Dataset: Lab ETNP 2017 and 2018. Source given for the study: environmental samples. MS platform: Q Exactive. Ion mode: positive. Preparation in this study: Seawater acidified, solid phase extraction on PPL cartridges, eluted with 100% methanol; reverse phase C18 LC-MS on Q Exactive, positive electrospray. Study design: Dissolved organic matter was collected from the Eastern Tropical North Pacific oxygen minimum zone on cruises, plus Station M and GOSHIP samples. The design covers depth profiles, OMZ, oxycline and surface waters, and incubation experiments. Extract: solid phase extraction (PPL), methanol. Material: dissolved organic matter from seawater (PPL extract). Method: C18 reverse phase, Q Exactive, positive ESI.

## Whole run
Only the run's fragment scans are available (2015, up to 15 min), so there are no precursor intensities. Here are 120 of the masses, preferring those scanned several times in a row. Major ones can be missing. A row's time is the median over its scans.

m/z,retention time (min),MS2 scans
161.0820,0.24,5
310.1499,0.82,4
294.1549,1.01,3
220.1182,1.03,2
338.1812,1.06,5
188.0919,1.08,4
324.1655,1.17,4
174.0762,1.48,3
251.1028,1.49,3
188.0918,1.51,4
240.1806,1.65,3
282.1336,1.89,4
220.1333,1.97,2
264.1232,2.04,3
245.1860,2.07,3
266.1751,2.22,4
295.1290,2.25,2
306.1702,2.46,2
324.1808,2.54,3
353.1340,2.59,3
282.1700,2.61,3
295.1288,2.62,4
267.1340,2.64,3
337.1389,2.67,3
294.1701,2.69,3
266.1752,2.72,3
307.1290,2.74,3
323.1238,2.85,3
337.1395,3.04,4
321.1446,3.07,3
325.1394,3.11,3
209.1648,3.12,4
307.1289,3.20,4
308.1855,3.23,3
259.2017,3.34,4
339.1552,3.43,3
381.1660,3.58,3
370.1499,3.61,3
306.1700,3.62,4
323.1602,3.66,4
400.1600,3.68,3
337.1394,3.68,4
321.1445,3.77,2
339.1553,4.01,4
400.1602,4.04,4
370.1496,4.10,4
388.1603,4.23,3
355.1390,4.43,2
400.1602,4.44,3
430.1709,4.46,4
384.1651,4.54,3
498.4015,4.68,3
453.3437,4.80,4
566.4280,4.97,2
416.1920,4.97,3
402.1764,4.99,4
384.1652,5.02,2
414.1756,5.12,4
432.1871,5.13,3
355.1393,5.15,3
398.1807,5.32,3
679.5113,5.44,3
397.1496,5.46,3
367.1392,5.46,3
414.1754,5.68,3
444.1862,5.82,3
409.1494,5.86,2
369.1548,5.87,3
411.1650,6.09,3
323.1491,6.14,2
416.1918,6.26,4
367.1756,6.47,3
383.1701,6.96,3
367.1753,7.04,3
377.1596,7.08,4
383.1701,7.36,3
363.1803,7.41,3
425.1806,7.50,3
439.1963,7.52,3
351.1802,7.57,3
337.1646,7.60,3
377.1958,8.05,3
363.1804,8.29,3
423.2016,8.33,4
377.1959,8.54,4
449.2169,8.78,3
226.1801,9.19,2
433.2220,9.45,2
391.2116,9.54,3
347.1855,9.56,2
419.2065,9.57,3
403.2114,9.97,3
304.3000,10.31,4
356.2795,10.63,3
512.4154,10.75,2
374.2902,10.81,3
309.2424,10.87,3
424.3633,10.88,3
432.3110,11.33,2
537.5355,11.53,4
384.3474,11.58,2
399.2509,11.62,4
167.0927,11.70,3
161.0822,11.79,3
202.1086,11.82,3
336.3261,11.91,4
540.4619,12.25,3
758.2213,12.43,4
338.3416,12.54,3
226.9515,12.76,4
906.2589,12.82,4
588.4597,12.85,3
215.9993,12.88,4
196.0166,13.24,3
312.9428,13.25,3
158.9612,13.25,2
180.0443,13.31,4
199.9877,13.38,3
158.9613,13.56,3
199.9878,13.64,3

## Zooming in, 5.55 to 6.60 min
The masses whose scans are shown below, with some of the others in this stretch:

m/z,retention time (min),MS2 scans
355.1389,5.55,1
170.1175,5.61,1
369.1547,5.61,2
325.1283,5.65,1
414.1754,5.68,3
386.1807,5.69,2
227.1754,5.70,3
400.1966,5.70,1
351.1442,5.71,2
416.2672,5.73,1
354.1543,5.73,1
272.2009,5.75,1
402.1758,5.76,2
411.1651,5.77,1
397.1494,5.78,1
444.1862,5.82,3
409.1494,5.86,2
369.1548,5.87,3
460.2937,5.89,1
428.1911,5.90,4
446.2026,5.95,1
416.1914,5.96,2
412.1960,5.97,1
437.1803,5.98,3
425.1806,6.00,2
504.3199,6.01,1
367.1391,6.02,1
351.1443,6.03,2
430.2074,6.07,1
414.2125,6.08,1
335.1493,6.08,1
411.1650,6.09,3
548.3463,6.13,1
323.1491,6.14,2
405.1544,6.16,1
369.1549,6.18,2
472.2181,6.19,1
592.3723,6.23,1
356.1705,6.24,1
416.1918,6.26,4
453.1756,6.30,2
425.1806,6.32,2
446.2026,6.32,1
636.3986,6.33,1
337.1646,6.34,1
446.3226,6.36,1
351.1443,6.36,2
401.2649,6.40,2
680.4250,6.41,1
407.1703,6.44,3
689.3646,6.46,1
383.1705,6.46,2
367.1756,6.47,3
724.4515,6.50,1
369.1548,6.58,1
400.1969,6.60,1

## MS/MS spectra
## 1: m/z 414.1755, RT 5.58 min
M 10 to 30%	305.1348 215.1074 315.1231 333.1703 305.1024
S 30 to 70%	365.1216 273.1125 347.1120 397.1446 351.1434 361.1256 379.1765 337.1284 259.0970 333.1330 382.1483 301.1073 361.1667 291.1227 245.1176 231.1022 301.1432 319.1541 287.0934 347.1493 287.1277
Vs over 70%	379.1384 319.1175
Ion formula C19H28NO9+; adduct and structure open. Confidence 1.00.
Peaks:
215.1074 C14H15O2+
231.1022 C14H15O3+
245.1176 C15H17O3+
273.1125 C16H17O4+
287.1277 C17H19O4+
291.1227 C16H19O5+
301.1073 C17H17O5+
301.1432 C18H21O4+
305.1024 C16H17O6+
315.1231 C18H19O5+
319.1175 C17H19O6+
319.1541 C18H23O5+
333.1330 C18H21O6+
337.1284 C17H21O7+
347.1120 C18H19O7+
351.1434 C18H23O7+
379.1384 C19H23O8+

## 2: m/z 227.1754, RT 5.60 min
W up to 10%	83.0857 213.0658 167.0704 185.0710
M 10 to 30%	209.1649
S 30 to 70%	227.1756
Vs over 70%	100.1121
Ion formula C12H23N2O2+; adduct and structure open. Confidence 1.00.
Peaks:
83.0857 C6H11+
100.1121 C6H14N+
209.1649 C12H21N2O+
227.1756 C12H23N2O2+ precursor

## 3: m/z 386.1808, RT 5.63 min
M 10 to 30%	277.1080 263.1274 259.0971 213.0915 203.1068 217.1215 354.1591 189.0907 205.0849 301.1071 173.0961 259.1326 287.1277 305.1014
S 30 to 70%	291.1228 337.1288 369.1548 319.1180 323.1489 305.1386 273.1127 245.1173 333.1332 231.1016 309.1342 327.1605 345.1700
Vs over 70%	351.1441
C18H28NO8+; most likely C18H24O8 as [M+NH4]+. No structure assigned. Confidence 0.95.
Peaks:
173.0961 C12H13O+
189.0907 C12H13O2+
203.1068 C13H15O2+
217.1215 C14H17O2+
245.1173 C15H17O3+
259.0971 C15H15O4+
259.1326 C16H19O3+
263.1274 C15H19O4+
273.1127 C16H17O4+
277.1080 C15H17O5+
287.1277 C17H19O4+
291.1228 C16H19O5+
301.1071 C17H17O5+
305.1014 C16H17O6+
305.1386 C17H21O5+
309.1342 C16H21O6+
319.1180 C17H19O6+
323.1489 C17H23O6+
333.1332 C18H21O6+
337.1288 C17H21O7+
351.1441 C18H23O7+
369.1548 C18H25O8+

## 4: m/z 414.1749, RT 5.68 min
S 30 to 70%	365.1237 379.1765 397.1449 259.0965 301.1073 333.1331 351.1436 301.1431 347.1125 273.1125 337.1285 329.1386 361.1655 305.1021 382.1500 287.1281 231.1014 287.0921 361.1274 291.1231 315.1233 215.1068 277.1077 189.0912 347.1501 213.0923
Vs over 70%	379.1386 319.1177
Ion formula C19H28NO9+; adduct and structure open. Confidence 1.00.
Peaks:
189.0912 C12H13O2+
215.1068 C14H15O2+
231.1014 C14H15O3+
273.1125 C16H17O4+
277.1077 C15H17O5+
287.0921 C16H15O5+
287.1281 C17H19O4+
291.1231 C16H19O5+
301.1073 C17H17O5+
301.1431 C18H21O4+
305.1021 C16H17O6+
315.1233 C18H19O5+
319.1177 C17H19O6+
333.1331 C18H21O6+
337.1285 C17H21O7+
347.1125 C18H19O7+
351.1436 C18H23O7+
361.1274 C19H21O7+
365.1237 C18H21O8+
379.1386 C19H23O8+
382.1500 C18H24NO8+

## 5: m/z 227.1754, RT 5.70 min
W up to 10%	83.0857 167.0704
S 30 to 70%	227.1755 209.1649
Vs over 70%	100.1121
Ion formula C12H23N2O2+; adduct and structure open. Confidence 1.00.
Peaks:
83.0857 C6H11+
100.1121 C6H14N+
209.1649 C12H21N2O+
227.1755 C12H23N2O2+ precursor

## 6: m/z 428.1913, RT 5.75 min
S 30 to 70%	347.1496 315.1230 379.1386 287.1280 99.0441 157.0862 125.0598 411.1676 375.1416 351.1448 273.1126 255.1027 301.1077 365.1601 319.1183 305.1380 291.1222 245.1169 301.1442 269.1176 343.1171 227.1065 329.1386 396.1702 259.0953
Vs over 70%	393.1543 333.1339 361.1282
C20H30NO9+; most likely C20H26O9 as [M+NH4]+. No structure assigned. Confidence 0.93.
Peaks:
99.0441 C5H7O2+
125.0598 C7H9O2+
157.0862 C8H13O3+
227.1065 C15H15O2+
245.1169 C15H17O3+
269.1176 C17H17O3+
287.1280 C17H19O4+
291.1222 C16H19O5+
301.1077 C17H17O5+
301.1442 C18H21O4+
305.1380 C17H21O5+
315.1230 C18H19O5+
319.1183 C17H19O6+
329.1386 C19H21O5+
333.1339 C18H21O6+
343.1171 C19H19O6+
347.1496 C19H23O6+
351.1448 C18H23O7+
361.1282 C19H21O7+
365.1601 C19H25O7+
379.1386 C19H23O8+
393.1543 C20H25O8+

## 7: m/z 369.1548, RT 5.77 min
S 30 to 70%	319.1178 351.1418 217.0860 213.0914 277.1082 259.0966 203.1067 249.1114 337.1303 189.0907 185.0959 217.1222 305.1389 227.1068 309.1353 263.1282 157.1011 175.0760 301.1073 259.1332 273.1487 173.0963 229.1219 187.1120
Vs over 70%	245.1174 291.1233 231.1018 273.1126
Ion formula C18H25O8+; adduct and structure open. Confidence 1.00.
Peaks:
157.1011 C12H13+
173.0963 C12H13O+
175.0760 C11H11O2+
185.0959 C13H13O+
187.1120 C13H15O+
189.0907 C12H13O2+
203.1067 C13H15O2+
217.0860 C13H13O3+
217.1222 C14H17O2+
227.1068 C15H15O2+
229.1219 C15H17O2+
231.1018 C14H15O3+
245.1174 C15H17O3+
249.1114 C14H17O4+
259.0966 C15H15O4+
259.1332 C16H19O3+
263.1282 C15H19O4+
273.1126 C16H17O4+
273.1487 C17H21O3+
277.1082 C15H17O5+
291.1233 C16H19O5+
301.1073 C17H17O5+
305.1389 C17H21O5+
319.1178 C17H19O6+

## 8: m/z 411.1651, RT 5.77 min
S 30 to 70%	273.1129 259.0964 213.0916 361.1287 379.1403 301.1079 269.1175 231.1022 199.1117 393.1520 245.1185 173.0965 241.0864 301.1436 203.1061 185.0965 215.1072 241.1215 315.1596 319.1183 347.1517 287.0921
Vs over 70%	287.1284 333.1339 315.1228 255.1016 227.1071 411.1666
C20H27O9+; most likely C20H26O9 as [M+H]+. No structure assigned. Confidence 0.93.
Peaks:
173.0965 C12H13O+
185.0965 C13H13O+
199.1117 C14H15O+
203.1061 C13H15O2+
213.0916 C14H13O2+
215.1072 C14H15O2+
227.1071 C15H15O2+
231.1022 C14H15O3+
241.1215 C16H17O2+
259.0964 C15H15O4+
269.1175 C17H17O3+
273.1129 C16H17O4+
287.1284 C17H19O4+
301.1079 C17H17O5+
301.1436 C18H21O4+
315.1228 C18H19O5+
315.1596 C19H23O4+
319.1183 C17H19O6+
333.1339 C18H21O6+
361.1287 C19H21O7+
379.1403 C19H23O8+
411.1666 C20H27O9+ precursor

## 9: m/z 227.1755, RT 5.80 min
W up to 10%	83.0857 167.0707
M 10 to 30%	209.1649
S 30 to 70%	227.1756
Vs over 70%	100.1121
Ion formula C12H23N2O2+; adduct and structure open. Confidence 1.00.
Peaks:
83.0857 C6H11+
100.1121 C6H14N+
209.1649 C12H21N2O+
227.1756 C12H23N2O2+ precursor

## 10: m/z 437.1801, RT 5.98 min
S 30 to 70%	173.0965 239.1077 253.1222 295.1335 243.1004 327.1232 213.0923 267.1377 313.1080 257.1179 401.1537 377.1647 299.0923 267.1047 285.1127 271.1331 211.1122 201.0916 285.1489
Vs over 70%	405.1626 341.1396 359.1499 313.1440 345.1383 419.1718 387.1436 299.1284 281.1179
Ion formula C22H29O9+; adduct and structure open. Confidence 0.97.
Peaks:
173.0965 C12H13O+
201.0916 C13H13O2+
211.1122 C15H15O+
239.1077 C16H15O2+
253.1222 C17H17O2+
257.1179 C16H17O3+
267.1377 C18H19O2+
271.1331 C17H19O3+
285.1127 C17H17O4+
285.1489 C18H21O3+
295.1335 C19H19O3+
299.1284 C18H19O4+
313.1440 C19H21O4+
327.1232 C19H19O5+
341.1396 C20H21O5+
359.1499 C20H23O6+
387.1436 C21H23O7+
419.1718 C22H27O8+

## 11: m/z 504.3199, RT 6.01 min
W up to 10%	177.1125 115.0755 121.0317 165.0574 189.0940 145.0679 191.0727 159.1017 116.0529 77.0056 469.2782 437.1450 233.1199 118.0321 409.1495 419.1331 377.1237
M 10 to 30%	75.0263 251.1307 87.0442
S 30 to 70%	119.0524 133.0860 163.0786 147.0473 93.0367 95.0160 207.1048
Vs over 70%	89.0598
Small ions: 133.0860 C6H13O3+, 115.0755 C6H11O2+, 89.0598 C4H9O2+, 87.0442 C4H7O2+. Possible markers: 133.0860 (polyethylene glycol unit), 89.0598 (polyethylene glycol unit).

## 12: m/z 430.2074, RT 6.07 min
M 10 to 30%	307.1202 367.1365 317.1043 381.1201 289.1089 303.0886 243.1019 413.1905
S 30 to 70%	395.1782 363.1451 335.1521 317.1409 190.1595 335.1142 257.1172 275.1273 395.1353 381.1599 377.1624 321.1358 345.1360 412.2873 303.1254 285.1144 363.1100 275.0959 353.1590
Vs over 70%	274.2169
Ion formula C20H32NO9+; adduct and structure open. A better scan would help confirm this.

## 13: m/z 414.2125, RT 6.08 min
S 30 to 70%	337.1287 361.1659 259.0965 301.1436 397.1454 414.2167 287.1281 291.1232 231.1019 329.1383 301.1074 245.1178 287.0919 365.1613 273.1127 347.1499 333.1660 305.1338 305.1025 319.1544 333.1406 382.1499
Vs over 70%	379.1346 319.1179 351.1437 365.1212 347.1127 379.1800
C20H32NO8+; most likely C20H28O8 as [M+NH4]+. No structure assigned.

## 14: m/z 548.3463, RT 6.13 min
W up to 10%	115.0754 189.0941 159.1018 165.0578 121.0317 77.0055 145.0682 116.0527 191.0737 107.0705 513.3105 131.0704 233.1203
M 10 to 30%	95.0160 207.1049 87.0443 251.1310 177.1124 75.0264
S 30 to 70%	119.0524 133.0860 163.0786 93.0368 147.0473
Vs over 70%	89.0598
Small ions: 159.1018 C8H15O3+, 133.0860 C6H13O3+, 115.0754 C6H11O2+, 89.0598 C4H9O2+, 87.0443 C4H7O2+. Possible markers: 133.0860 (polyethylene glycol unit), 89.0598 (polyethylene glycol unit).

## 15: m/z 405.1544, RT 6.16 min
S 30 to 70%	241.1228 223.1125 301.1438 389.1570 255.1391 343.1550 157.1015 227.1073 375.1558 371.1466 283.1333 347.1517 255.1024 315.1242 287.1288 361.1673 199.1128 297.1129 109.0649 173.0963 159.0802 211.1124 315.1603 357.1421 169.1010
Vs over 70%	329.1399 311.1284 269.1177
Ion formula C21H25O8+; adduct and structure open. A better scan would help confirm this. Confidence 0.92.
Peaks:
109.0649 C7H9O+
157.1015 C12H13+
159.0802 C11H11O+
169.1010 C13H13+
173.0963 C12H13O+
199.1128 C14H15O+
211.1124 C15H15O+
223.1125 C16H15O+
227.1073 C15H15O2+
241.1228 C16H17O2+
255.1024 C16H15O3+
255.1391 C17H19O2+
269.1177 C17H17O3+
283.1333 C18H19O3+
287.1288 C17H19O4+
297.1129 C18H17O4+
301.1438 C18H21O4+
311.1284 C19H19O4+
315.1603 C19H23O4+
343.1550 C20H23O5+

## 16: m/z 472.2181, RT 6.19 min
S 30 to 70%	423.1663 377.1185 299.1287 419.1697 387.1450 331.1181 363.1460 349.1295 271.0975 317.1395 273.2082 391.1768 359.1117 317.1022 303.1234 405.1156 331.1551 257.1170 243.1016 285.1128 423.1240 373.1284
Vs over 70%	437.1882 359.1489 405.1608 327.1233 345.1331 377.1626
Ion formula C22H34NO10+; adduct and structure open. Confidence 0.99.
Peaks:
243.1016 C15H15O3+
257.1170 C16H17O3+
273.2082 C18H27NO+•
327.1233 C19H19O5+
331.1551 C19H23O5+
345.1331 C19H21O6+
359.1117 C19H19O7+
359.1489 C20H23O6+
373.1284 C20H21O7+
387.1450 C21H23O7+
419.1697 C22H27O8+
423.1663 C21H27O9+

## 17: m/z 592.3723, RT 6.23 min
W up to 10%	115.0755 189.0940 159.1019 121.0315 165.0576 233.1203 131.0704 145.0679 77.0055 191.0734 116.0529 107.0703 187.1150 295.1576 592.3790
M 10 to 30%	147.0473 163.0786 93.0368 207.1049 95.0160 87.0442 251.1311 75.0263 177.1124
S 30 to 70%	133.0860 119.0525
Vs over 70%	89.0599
Small ions: 159.1019 C8H15O3+, 133.0860 C6H13O3+, 115.0755 C6H11O2+, 89.0599 C4H9O2+, 87.0442 C4H7O2+. Possible markers: 133.0860 (polyethylene glycol unit), 89.0599 (polyethylene glycol unit).

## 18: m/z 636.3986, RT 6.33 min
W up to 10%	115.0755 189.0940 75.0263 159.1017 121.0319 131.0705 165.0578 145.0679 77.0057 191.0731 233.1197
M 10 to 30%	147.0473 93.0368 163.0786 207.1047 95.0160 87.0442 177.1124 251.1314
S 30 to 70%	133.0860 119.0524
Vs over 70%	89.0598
Small ions: 159.1017 C8H15O3+, 133.0860 C6H13O3+, 115.0755 C6H11O2+, 89.0598 C4H9O2+, 87.0442 C4H7O2+. Possible markers: 133.0860 (polyethylene glycol unit), 89.0598 (polyethylene glycol unit).

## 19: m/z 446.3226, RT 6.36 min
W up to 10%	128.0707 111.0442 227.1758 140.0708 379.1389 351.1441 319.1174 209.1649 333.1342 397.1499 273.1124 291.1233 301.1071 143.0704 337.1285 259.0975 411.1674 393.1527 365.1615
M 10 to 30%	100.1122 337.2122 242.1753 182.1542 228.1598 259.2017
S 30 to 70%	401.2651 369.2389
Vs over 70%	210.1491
Mass differences fit C2H7N to 401.2651. Candidate ion formulas, none certain: C22H44N3O6+, score 0.52. Top candidate: [M+H]+ of C22H43N3O6. Assuming C22H44N3O6+: assigned ions: 401.2651 C20H37N2O6+, 369.2389 C19H33N2O5+, 259.2017 C13H27N2O3+, 242.1753 C13H24NO3+, 228.1598 C12H22NO3+, 227.1758 C12H23N2O2+, 210.1491 C12H20NO2+, 182.1542 C11H20NO+, 140.0708 C7H10NO2+, 128.0707 C6H10NO2+, 111.0442 C6H7O2+, 100.1122 C6H14N+.

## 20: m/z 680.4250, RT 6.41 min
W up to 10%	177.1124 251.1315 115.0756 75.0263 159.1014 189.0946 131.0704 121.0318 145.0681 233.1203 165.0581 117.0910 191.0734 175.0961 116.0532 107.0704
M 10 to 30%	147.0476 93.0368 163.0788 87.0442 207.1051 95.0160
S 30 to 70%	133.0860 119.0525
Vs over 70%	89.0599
Small ions: 159.1014 C8H15O3+, 133.0860 C6H13O3+, 131.0704 C6H11O3+, 115.0756 C6H11O2+, 89.0599 C4H9O2+, 87.0442 C4H7O2+. Possible markers: 133.0860 (polyethylene glycol unit), 89.0599 (polyethylene glycol unit).

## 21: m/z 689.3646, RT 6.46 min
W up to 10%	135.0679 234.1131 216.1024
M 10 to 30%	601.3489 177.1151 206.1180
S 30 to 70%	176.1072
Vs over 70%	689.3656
Candidate ion formulas, none certain: C36H53N2O11+, score 0.25.

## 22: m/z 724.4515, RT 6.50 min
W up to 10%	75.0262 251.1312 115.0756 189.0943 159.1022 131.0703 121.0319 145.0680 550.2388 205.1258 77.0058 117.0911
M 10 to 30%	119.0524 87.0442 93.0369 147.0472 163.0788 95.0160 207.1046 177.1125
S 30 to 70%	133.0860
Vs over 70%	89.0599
Small ions: 159.1022 C8H15O3+, 133.0860 C6H13O3+, 131.0703 C6H11O3+, 115.0756 C6H11O2+, 89.0599 C4H9O2+, 87.0442 C4H7O2+. Possible markers: 133.0860 (polyethylene glycol unit), 89.0599 (polyethylene glycol unit).

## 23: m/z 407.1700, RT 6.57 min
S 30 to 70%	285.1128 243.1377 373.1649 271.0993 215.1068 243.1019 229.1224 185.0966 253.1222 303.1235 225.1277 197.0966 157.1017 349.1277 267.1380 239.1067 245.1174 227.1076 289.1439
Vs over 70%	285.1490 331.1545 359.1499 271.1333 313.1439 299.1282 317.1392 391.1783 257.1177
Ion formula probably C21H27O8+. Confidence 0.88.
Peaks:
157.1017 C12H13+
185.0966 C13H13O+
197.0966 C14H13O+
215.1068 C14H15O2+
225.1277 C16H17O+
227.1076 C15H15O2+
229.1224 C15H17O2+
239.1067 C16H15O2+
243.1019 C15H15O3+
243.1377 C16H19O2+
245.1174 C15H17O3+
253.1222 C17H17O2+
257.1177 C16H17O3+
267.1380 C18H19O2+
271.1333 C17H19O3+
285.1128 C17H17O4+
285.1490 C18H21O3+
289.1439 C17H21O4+
299.1282 C18H19O4+
303.1235 C17H19O5+
313.1439 C19H21O4+
317.1392 C18H21O5+
331.1545 C19H23O5+
349.1277 C18H21O7+
359.1499 C20H23O6+

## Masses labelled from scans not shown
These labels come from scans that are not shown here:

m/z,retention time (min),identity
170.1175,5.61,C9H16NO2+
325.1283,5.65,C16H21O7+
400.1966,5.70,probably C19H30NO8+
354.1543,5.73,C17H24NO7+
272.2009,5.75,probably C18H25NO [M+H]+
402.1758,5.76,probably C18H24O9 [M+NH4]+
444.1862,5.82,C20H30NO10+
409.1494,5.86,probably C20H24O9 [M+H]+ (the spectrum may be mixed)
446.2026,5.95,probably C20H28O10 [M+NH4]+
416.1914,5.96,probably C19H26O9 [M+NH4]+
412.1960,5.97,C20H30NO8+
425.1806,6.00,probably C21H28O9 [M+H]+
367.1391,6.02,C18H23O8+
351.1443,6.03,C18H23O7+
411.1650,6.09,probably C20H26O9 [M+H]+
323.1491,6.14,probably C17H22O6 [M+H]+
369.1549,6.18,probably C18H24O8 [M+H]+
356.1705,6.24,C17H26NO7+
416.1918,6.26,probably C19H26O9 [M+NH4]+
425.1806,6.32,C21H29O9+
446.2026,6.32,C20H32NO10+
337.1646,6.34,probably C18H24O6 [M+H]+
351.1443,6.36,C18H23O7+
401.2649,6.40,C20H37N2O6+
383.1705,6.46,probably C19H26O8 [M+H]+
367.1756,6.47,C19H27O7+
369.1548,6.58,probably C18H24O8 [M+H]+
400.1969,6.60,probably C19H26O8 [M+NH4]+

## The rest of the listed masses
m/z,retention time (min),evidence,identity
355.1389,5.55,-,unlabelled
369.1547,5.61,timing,probably [M+H]+ of the molecule that gives 386.1807 (C18H24O8)
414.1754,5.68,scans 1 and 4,C19H28NO9+
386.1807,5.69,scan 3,probably C18H24O8 [M+NH4]+
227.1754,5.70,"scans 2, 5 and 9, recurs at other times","C12H23N2O2+ (perhaps background, or a peak's tail)"
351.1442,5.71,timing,probably [M+H-H2O]+ of the molecule that gives 386.1807 (C18H24O8)
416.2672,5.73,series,"probably a PEG-type polymer or detergent, in a series 44.026 Da apart in neutral mass"
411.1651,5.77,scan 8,probably C20H26O9 [M+H]+
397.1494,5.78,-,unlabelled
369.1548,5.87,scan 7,C18H25O8+
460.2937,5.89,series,"probably a PEG-type polymer or detergent, in a series 44.026 Da apart in neutral mass"
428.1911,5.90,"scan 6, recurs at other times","probably C20H26O9 [M+NH4]+ (perhaps background, or a peak's tail)"
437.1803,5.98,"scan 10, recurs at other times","C22H29O9+ (perhaps background, or a peak's tail)"
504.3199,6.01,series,"probably a PEG-type polymer or detergent, in a series 44.026 Da apart in neutral mass"
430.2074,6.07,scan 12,probably C20H32NO9+
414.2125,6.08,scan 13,probably C20H28O8 [M+NH4]+
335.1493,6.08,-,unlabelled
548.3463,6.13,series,"probably a PEG-type polymer or detergent, in a series 44.026 Da apart in neutral mass"
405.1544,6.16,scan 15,probably C21H25O8+
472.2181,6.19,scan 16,C22H34NO10+
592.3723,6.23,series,"probably a PEG-type polymer or detergent, in a series 44.026 Da apart in neutral mass"
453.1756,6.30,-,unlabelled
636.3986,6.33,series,"probably a PEG-type polymer or detergent, in a series 44.026 Da apart in neutral mass"
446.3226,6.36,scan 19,unlabelled
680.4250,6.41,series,"probably a PEG-type polymer or detergent, in a series 44.026 Da apart in neutral mass"
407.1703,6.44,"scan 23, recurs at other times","tentatively C21H27O8+ (perhaps background, or a peak's tail)"
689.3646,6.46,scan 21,unlabelled
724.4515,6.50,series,"probably a PEG-type polymer or detergent, in a series 44.026 Da apart in neutral mass"

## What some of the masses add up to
- At 5.69 min, 3 masses probably come from one molecule, C18H24O8: 386.1807 [M+NH4]+, 369.1547 [M+H]+ and 351.1442 [M+H-H2O]+.